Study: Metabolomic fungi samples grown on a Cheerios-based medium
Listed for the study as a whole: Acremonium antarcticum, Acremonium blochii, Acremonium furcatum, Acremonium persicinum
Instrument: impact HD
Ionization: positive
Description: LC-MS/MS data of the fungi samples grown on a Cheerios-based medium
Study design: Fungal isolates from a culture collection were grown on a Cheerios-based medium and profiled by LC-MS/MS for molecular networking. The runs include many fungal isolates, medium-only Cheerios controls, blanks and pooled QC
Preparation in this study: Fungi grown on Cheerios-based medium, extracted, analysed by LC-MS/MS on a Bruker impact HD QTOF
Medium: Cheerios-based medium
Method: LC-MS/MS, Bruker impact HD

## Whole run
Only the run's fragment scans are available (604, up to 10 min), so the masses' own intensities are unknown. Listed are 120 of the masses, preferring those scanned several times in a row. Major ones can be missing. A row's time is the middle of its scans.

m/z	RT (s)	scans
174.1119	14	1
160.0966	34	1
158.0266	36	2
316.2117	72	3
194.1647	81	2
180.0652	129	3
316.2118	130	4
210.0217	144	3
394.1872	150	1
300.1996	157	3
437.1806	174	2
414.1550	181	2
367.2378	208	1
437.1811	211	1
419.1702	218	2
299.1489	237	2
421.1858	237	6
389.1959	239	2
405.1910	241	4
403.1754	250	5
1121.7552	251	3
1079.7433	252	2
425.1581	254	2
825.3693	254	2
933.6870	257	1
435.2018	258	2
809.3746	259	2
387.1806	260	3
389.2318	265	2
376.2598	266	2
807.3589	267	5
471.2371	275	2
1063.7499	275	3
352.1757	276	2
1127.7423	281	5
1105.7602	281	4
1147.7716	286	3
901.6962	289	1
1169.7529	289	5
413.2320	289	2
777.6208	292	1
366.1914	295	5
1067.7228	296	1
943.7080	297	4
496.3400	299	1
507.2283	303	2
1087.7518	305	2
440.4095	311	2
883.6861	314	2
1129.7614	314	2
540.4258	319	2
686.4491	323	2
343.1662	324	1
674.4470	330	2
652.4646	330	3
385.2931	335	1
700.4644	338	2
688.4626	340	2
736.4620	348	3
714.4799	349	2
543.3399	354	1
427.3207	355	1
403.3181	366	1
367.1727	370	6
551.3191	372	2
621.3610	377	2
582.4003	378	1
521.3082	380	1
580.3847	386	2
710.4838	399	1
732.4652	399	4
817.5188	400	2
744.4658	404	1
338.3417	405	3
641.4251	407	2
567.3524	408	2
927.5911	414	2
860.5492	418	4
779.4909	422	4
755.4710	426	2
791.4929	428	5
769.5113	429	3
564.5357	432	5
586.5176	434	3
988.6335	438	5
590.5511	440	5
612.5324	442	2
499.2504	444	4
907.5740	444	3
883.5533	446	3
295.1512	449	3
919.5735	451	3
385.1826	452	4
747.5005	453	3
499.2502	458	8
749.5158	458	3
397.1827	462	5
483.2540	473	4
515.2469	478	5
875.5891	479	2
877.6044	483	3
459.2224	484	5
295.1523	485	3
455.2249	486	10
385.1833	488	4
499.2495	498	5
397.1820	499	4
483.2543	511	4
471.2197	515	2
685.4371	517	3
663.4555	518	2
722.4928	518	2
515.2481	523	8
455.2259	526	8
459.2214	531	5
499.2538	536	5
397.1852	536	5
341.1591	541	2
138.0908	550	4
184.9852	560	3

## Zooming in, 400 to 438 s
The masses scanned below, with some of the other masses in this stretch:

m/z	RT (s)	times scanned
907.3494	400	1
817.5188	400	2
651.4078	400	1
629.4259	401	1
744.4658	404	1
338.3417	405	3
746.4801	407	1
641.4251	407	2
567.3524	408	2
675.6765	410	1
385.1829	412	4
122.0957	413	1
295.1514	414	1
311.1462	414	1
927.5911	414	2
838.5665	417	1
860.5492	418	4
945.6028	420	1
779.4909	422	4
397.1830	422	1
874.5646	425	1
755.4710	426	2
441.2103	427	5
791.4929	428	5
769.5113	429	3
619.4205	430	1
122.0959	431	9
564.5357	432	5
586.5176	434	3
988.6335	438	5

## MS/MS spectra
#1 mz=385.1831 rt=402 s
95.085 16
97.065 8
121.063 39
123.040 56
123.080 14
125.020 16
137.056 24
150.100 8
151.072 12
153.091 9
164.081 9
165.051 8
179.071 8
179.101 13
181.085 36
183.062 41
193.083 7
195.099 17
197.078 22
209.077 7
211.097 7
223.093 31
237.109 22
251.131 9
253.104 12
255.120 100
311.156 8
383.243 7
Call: Ion formula probably C17H30NaO8+.
Peaks: 95.085 C7H11+; 97.065 C6H9O+; 121.063 C6H10NaO+; 123.080 C8H11O+; 125.020 C4H6NaO3+; 151.072 C7H12NaO2+; 153.091 C9H13O2+; 165.051 C7H10NaO3+; 179.071 C10H11O3+; 181.085 C10H13O3+; 183.062 C7H12NaO4+; 193.083 C9H14NaO3+ loss of C8H16O5; 197.078 C8H14NaO4+ loss of C9H16O4; 209.077 C9H14NaO4+ loss of C8H16O4; 211.097 C11H15O4+; 223.093 C10H16NaO4+ loss of C7H14O4; 237.109 C11H18NaO4+ loss of C6H12O4; 253.104 C11H18NaO5+ loss of C6H12O3

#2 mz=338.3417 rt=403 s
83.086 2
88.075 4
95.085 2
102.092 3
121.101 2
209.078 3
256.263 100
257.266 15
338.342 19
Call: [M+H]+ of C22H43NO; probably N-cyclohexylhexadecanamide, CCCCCCCCCCCCCCCC(=O)NC1CCCCC1 or a near isomer. Class: Fatty Acyls.
Peaks: 88.075 C4H10NO+; 256.263 C16H34NO+ loss of C6H10; 338.342 C22H44NO+ (precursor)

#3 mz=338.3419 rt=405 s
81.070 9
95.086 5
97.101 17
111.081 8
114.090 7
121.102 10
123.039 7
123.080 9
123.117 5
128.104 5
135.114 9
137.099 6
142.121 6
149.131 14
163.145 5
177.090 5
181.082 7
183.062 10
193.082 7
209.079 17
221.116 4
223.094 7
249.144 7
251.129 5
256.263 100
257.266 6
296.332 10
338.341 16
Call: Ion C22H44NO+, likely [M+H]+ of C22H43NO; structure open.
Ranked candidates for C22H43NO [M+H]+: N-cyclohexylhexadecanamide, CCCCCCCCCCCCCCCC(=O)NC1CCCCC1 41%; other 59%
Peaks: 81.070 C6H9+; 95.086 C7H11+; 97.101 C7H13+; 111.081 C7H11O+; 114.090 C6H12NO+; 121.102 C9H13+; 123.080 C8H11O+; 123.117 C9H15+; 142.121 C8H16NO+ loss of C14H28; 149.131 C11H17+; 256.263 C16H34NO+ loss of C6H10; 296.332 C20H42N+ loss of C2H2O; 338.341 C22H44NO+ (precursor)

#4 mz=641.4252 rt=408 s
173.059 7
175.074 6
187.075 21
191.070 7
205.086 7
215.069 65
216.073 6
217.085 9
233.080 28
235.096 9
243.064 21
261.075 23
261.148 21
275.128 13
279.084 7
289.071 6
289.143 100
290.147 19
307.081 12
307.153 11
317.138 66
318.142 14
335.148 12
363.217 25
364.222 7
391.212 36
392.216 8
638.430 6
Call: Ion formula probably C35H61O10+. This ion alone may not settle the call.
Peaks: 173.059 C11H9O2+; 175.074 C11H11O2+; 187.075 C12H11O2+; 191.070 C11H11O3+; 205.086 C12H13O3+; 215.069 C13H11O3+; 217.085 C13H13O3+; 233.080 C13H13O4+; 235.096 C13H15O4+; 243.064 C14H11O4+; 261.075 C14H13O5+; 261.148 C16H21O3+; 275.128 C16H19O4+; 279.084 C14H15O6+; 289.071 C15H13O6+; 289.143 C17H21O4+; 307.081 C15H15O7+; 307.153 C17H23O5+; 317.138 C18H21O5+; 335.148 C18H23O6+; 363.217 C21H31O5+

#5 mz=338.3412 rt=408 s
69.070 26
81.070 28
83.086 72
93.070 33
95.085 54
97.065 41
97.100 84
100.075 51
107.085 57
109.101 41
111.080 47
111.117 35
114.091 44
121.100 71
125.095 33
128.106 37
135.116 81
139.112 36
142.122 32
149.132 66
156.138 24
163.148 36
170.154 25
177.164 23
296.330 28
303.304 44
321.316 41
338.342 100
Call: The ion is C22H44NO+. Class: Fatty Acyls.
Peaks: 69.070 C5H9+; 81.070 C6H9+; 83.086 C6H11+; 93.070 C7H9+; 95.085 C7H11+; 97.065 C6H9O+; 97.100 C7H13+; 100.075 C5H10NO+; 107.085 C8H11+; 109.101 C8H13+; 111.080 C7H11O+; 111.117 C8H15+; 114.091 C6H12NO+; 121.100 C9H13+; 125.095 C8H13O+; 128.106 C7H14NO+; 135.116 C10H15+; 139.112 C9H15O+ loss of C13H29N; 142.122 C8H16NO+ loss of C14H28; 149.132 C11H17+; 156.138 C9H18NO+ loss of C13H26; 163.148 C12H19+; 170.154 C10H20NO+ loss of C12H24; 177.164 C13H21+; 296.330 C20H42N+ loss of C2H2O; 303.304 C22H39+ loss of H2O + NH3; 321.316 C22H41O+ loss of NH3; 338.342 C22H44NO+ (precursor)

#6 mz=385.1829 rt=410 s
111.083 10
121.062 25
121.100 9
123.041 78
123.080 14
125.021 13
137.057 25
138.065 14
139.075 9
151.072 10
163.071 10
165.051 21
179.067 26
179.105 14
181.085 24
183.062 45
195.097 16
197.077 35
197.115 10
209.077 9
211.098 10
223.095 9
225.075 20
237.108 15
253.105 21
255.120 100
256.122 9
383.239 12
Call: Ion formula probably C17H30NaO8+.
Peaks: 121.062 C6H10NaO+; 121.100 C9H13+; 123.080 C8H11O+; 125.021 C4H6NaO3+; 139.075 C8H11O2+; 151.072 C7H12NaO2+; 165.051 C7H10NaO3+; 179.067 C8H12NaO3+; 181.085 C10H13O3+; 183.062 C7H12NaO4+; 195.097 C9H16NaO3+ loss of C8H14O5; 197.077 C8H14NaO4+ loss of C9H16O4; 209.077 C9H14NaO4+ loss of C8H16O4; 237.108 C11H18NaO4+ loss of C6H12O4; 253.105 C11H18NaO5+ loss of C6H12O3

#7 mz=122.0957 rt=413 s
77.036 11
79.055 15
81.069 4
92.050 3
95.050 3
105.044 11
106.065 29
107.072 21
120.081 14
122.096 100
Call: Ion C8H12N+, likely [M+H]+ of C8H11N; structure open.
Ranked candidates for C8H11N [M+H]+: 2,4,6-Trimethylpyridine, Cc1cc(C)nc(C)c1 21%; 3,5-Xylidine, Cc1cc(C)cc(N)c1 4%; 2,3-Xylidine, Cc1cccc(N)c1C 3%; 2,4-Dimethylaniline, Cc1ccc(N)c(C)c1 3%; other 69%
Peaks: 79.055 C6H7+ loss of C2H5N; 81.069 C6H9+ loss of C2H3N; 92.050 C6H6N+ loss of C2H6; 106.065 C7H8N+ loss of CH4; 122.096 C8H12N+ (precursor)

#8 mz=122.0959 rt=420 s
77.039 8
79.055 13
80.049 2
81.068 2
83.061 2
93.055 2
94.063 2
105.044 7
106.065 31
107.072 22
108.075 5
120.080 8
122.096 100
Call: Ion C8H12N+, likely [M+H]+ of C8H11N; structure open.
Ranked candidates for C8H11N [M+H]+: 2,4,6-Trimethylpyridine, Cc1cc(C)nc(C)c1 21%; 3,5-Xylidine, Cc1cc(C)cc(N)c1 4%; 2,3-Xylidine, Cc1cccc(N)c1C 3%; 2,4-Dimethylaniline, Cc1ccc(N)c(C)c1 3%; other 69%
Peaks: 77.039 C6H5+ loss of C2H7N; 79.055 C6H7+ loss of C2H5N; 80.049 C5H6N+ loss of C3H6; 106.065 C7H8N+ loss of CH4; 122.096 C8H12N+ (precursor)

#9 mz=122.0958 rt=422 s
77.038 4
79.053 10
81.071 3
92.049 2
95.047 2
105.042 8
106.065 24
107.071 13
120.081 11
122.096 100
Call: Ion C8H12N+, likely [M+H]+ of C8H11N; structure open.
Ranked candidates for C8H11N [M+H]+: 2,4,6-Trimethylpyridine, Cc1cc(C)nc(C)c1 21%; 3,5-Xylidine, Cc1cc(C)cc(N)c1 4%; 2,3-Xylidine, Cc1cccc(N)c1C 3%; 2,4-Dimethylaniline, Cc1ccc(N)c(C)c1 3%; other 69%
Peaks: 77.038 C6H5+ loss of C2H7N; 79.053 C6H7+ loss of C2H5N; 81.071 C6H9+ loss of C2H3N; 92.049 C6H6N+ loss of C2H6; 106.065 C7H8N+ loss of CH4; 122.096 C8H12N+ (precursor)

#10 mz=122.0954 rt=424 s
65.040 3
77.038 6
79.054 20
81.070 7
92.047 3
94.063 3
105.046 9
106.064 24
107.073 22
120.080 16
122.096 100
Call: The ion is C8H12N+.
Peaks: 65.040 C5H5+ loss of C3H7N; 77.038 C6H5+ loss of C2H7N; 79.054 C6H7+ loss of C2H5N; 81.070 C6H9+ loss of C2H3N; 94.063 C6H8N+ loss of C2H4; 106.064 C7H8N+ loss of CH4; 122.096 C8H12N+ (precursor)

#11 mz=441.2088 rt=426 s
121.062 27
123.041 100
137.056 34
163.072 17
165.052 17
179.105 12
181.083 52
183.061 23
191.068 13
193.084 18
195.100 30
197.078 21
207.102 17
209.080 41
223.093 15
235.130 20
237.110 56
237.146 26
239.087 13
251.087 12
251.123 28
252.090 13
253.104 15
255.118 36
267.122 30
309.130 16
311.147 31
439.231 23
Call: Ion C20H34NaO9+, likely [M+Na]+ of C20H34O9; structure open. A better scan would help confirm this.
Peaks: 121.062 C6H10NaO+; 163.072 C8H12NaO2+; 165.052 C7H10NaO3+; 181.083 C8H14NaO3+; 183.061 C7H12NaO4+; 191.068 C9H12NaO3+; 197.078 C8H14NaO4+; 207.102 C12H15O3+; 209.080 C11H13O4+; 223.093 C10H16NaO4+; 235.130 C12H20NaO3+; 239.087 C10H16NaO5+; 251.087 C11H16NaO5+ loss of C9H18O4; 251.123 C12H20NaO4+ loss of C8H14O5; 253.104 C11H18NaO5+ loss of C9H16O4; 255.118 C11H20NaO5+ loss of C9H14O4; 267.122 C14H19O5+; 309.130 C14H22NaO6+ loss of C6H12O3

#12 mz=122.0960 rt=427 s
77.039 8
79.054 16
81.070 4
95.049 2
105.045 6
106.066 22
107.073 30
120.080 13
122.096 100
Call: Ion C8H12N+, likely [M+H]+ of C8H11N; structure open.
Ranked candidates for C8H11N [M+H]+: 2,4,6-Trimethylpyridine, Cc1cc(C)nc(C)c1 21%; 3,5-Xylidine, Cc1cc(C)cc(N)c1 4%; 2,3-Xylidine, Cc1cccc(N)c1C 3%; 2,4-Dimethylaniline, Cc1ccc(N)c(C)c1 3%; other 69%
Peaks: 77.039 C6H5+ loss of C2H7N; 79.054 C6H7+ loss of C2H5N; 81.070 C6H9+ loss of C2H3N; 106.066 C7H8N+ loss of CH4; 122.096 C8H12N+ (precursor)

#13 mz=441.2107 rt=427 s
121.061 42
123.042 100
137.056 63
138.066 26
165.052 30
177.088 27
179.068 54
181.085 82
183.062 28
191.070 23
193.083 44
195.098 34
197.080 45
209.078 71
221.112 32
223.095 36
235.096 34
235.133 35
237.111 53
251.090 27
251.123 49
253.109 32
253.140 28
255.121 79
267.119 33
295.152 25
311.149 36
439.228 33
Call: Ion C20H34NaO9+, likely [M+Na]+ of C20H34O9; structure open. A better scan would help confirm this.
Peaks: 121.061 C6H10NaO+; 165.052 C7H10NaO3+; 177.088 C9H14NaO2+; 181.085 C10H13O3+; 183.062 C7H12NaO4+; 191.070 C11H11O3+; 193.083 C9H14NaO3+; 195.098 C9H16NaO3+; 197.080 C10H13O4+; 221.112 C11H18NaO3+; 235.096 C13H15O4+; 235.133 C14H19O3+; 251.090 C11H16NaO5+ loss of C9H18O4; 251.123 C12H20NaO4+ loss of C8H14O5; 253.140 C12H22NaO4+ loss of C8H12O5; 267.119 C12H20NaO5+ loss of C8H14O4; 311.149 C16H23O6+

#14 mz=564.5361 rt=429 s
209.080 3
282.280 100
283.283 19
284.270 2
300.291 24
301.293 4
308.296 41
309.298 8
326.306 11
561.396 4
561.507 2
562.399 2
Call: Ion C36H70NO3+, likely [M+H]+ of C36H69NO3; structure open. Class: Fatty Acyls.
Ranked candidates for C36H69NO3 [M+H]+: CCCCCCCCC=CCCCCCCCC(=O)OCCNC(=O)CCCCCCCCCCCCCCC (in silico) 10%; CCCCCCCCC=CCCCCCCCC(=O)NCCOC(=O)CCCCCCCCCCCCCCC (in silico) 9%; N-hexadecanoyl-N-(2-hydroxyethyl)octadec-9-enamide, CCCCCCCCC=CCCCCCCCC(=O)N(CCO)C(=O)CCCCCCCCCCCCCCC 5%; other 76%
Peaks: 282.280 C18H36NO+; 308.296 C20H38NO+; 326.306 C20H40NO2+

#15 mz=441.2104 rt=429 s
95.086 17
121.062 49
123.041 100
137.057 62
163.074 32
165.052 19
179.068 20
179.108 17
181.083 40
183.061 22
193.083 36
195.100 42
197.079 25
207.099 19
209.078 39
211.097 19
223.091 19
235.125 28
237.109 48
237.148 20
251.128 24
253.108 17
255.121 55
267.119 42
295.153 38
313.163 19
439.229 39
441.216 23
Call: Ion C20H34NaO9+, likely [M+Na]+ of C20H34O9; structure open. A better scan would help confirm this.
Peaks: 95.086 C7H11+; 121.062 C6H10NaO+; 165.052 C7H10NaO3+; 179.068 C8H12NaO3+; 181.083 C8H14NaO3+; 183.061 C7H12NaO4+; 193.083 C9H14NaO3+; 209.078 C9H14NaO4+; 211.097 C11H15O4+; 237.109 C11H18NaO4+; 237.148 C14H21O3+; 251.128 C14H19O4+; 267.119 C12H20NaO5+ loss of C8H14O4

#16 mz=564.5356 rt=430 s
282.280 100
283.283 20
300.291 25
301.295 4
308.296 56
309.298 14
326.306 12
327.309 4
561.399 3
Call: Ion C36H70NO3+, likely [M+H]+ of C36H69NO3; structure open. Class: Fatty Acyls.
Ranked candidates for C36H69NO3 [M+H]+: N-hexadecanoyl-N-(2-hydroxyethyl)octadec-9-enamide, CCCCCCCCC=CCCCCCCCC(=O)N(CCO)C(=O)CCCCCCCCCCCCCCC 19%; CCCCCCCCC=CCCCCCCCC(=O)NCCOC(=O)CCCCCCCCCCCCCCC (in silico) 10%; CCCCCCCCC=CCCCCCCCC(=O)OCCNC(=O)CCCCCCCCCCCCCCC (in silico) 7%; other 64%
Peaks: 282.280 C18H36NO+; 300.291 C18H38NO2+; 308.296 C20H38NO+; 326.306 C20H40NO2+

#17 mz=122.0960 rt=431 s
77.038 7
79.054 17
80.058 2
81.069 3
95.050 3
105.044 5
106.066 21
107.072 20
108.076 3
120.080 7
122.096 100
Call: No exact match. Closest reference: 3,5-Dimethylpyridine, Cc1cncc(C)c1 ([M+H]+ 108.0808), shifted by +14.0157 (+CH2). Likely C8H11N, observed as [M+H]+. Likely change: one more CH2 (methylated form or homolog). Treat the relationship as a lead only.
Peaks: 77.038 C6H5+ loss of C2H7N; 79.054 C6H7+ loss of C2H5N; 81.069 C6H9+ loss of C2H3N; 106.066 C7H8N+ loss of CH4; 122.096 C8H12N+ (precursor)

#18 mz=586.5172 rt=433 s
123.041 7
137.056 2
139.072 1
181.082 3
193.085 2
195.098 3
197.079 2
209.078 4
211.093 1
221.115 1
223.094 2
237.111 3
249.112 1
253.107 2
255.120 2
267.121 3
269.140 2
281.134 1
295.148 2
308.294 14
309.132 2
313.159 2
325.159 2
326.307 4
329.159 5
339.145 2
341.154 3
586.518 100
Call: Appears at about the same time as scan 14, and together they fit one molecule, C36H69NO3, as [M+H]+ there and [M+Na]+ here. From this scan alone: Ion formula probably C38H68NO3+. A better scan would help confirm this.

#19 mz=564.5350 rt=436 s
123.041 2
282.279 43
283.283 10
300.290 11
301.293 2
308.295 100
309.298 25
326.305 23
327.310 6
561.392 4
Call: Ion C36H70NO3+, likely [M+H]+ of C36H69NO3; structure open. Class: Fatty Acyls.
Ranked candidates for C36H69NO3 [M+H]+: CCCCCCCCC=CCCCCCCCC(=O)OCCNC(=O)CCCCCCCCCCCCCCC (in silico) 10%; CCCCCCCCC=CCCCCCCCC(=O)NCCOC(=O)CCCCCCCCCCCCCCC (in silico) 9%; N-hexadecanoyl-N-(2-hydroxyethyl)octadec-9-enamide, CCCCCCCCC=CCCCCCCCC(=O)N(CCO)C(=O)CCCCCCCCCCCCCCC 5%; other 76%
Peaks: 282.279 C18H36NO+; 300.290 C18H38NO2+; 308.295 C20H38NO+; 326.305 C20H40NO2+

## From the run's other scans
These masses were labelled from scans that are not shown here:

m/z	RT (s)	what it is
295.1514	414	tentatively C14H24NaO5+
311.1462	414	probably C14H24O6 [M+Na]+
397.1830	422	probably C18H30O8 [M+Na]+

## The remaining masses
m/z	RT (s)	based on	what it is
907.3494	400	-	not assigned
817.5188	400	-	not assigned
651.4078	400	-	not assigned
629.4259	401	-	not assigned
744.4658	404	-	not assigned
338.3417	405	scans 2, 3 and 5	likely N-cyclohexylhexadecanamide or an isomer, C22H43NO [M+H]+, usually a lab contaminant
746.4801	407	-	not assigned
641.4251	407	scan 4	tentatively C35H61O10+
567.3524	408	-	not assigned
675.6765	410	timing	probably [2M+H]+ of the molecule that gives 338.3417 (likely N-cyclohexylhexadecanamide or an isomer), usually a lab contaminant
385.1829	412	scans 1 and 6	tentatively C17H30NaO8+
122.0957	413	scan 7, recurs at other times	probably C8H11N [M+H]+ (perhaps background, or a peak's tail)
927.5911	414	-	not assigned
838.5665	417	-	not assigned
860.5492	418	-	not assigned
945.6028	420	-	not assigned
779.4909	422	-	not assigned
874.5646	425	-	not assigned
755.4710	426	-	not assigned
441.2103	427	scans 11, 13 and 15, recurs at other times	probably C20H34O9 [M+Na]+ (perhaps background, or a peak's tail)
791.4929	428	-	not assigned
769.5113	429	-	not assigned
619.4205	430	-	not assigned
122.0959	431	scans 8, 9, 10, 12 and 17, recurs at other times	probably C8H11N [M+H]+ (perhaps background, or a peak's tail)
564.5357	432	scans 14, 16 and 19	probably C36H69NO3 [M+H]+
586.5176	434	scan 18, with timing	tentatively C38H68NO3+, though it may just be [M+Na]+ of the molecule that gives 564.5357 (C36H69NO3)
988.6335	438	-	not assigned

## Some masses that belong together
- At 405 s, 2 masses probably come from one molecule, likely N-cyclohexylhexadecanamide or an isomer (C22H43NO), usually a lab contaminant: 338.3417 [M+H]+ and 675.6765 [2M+H]+.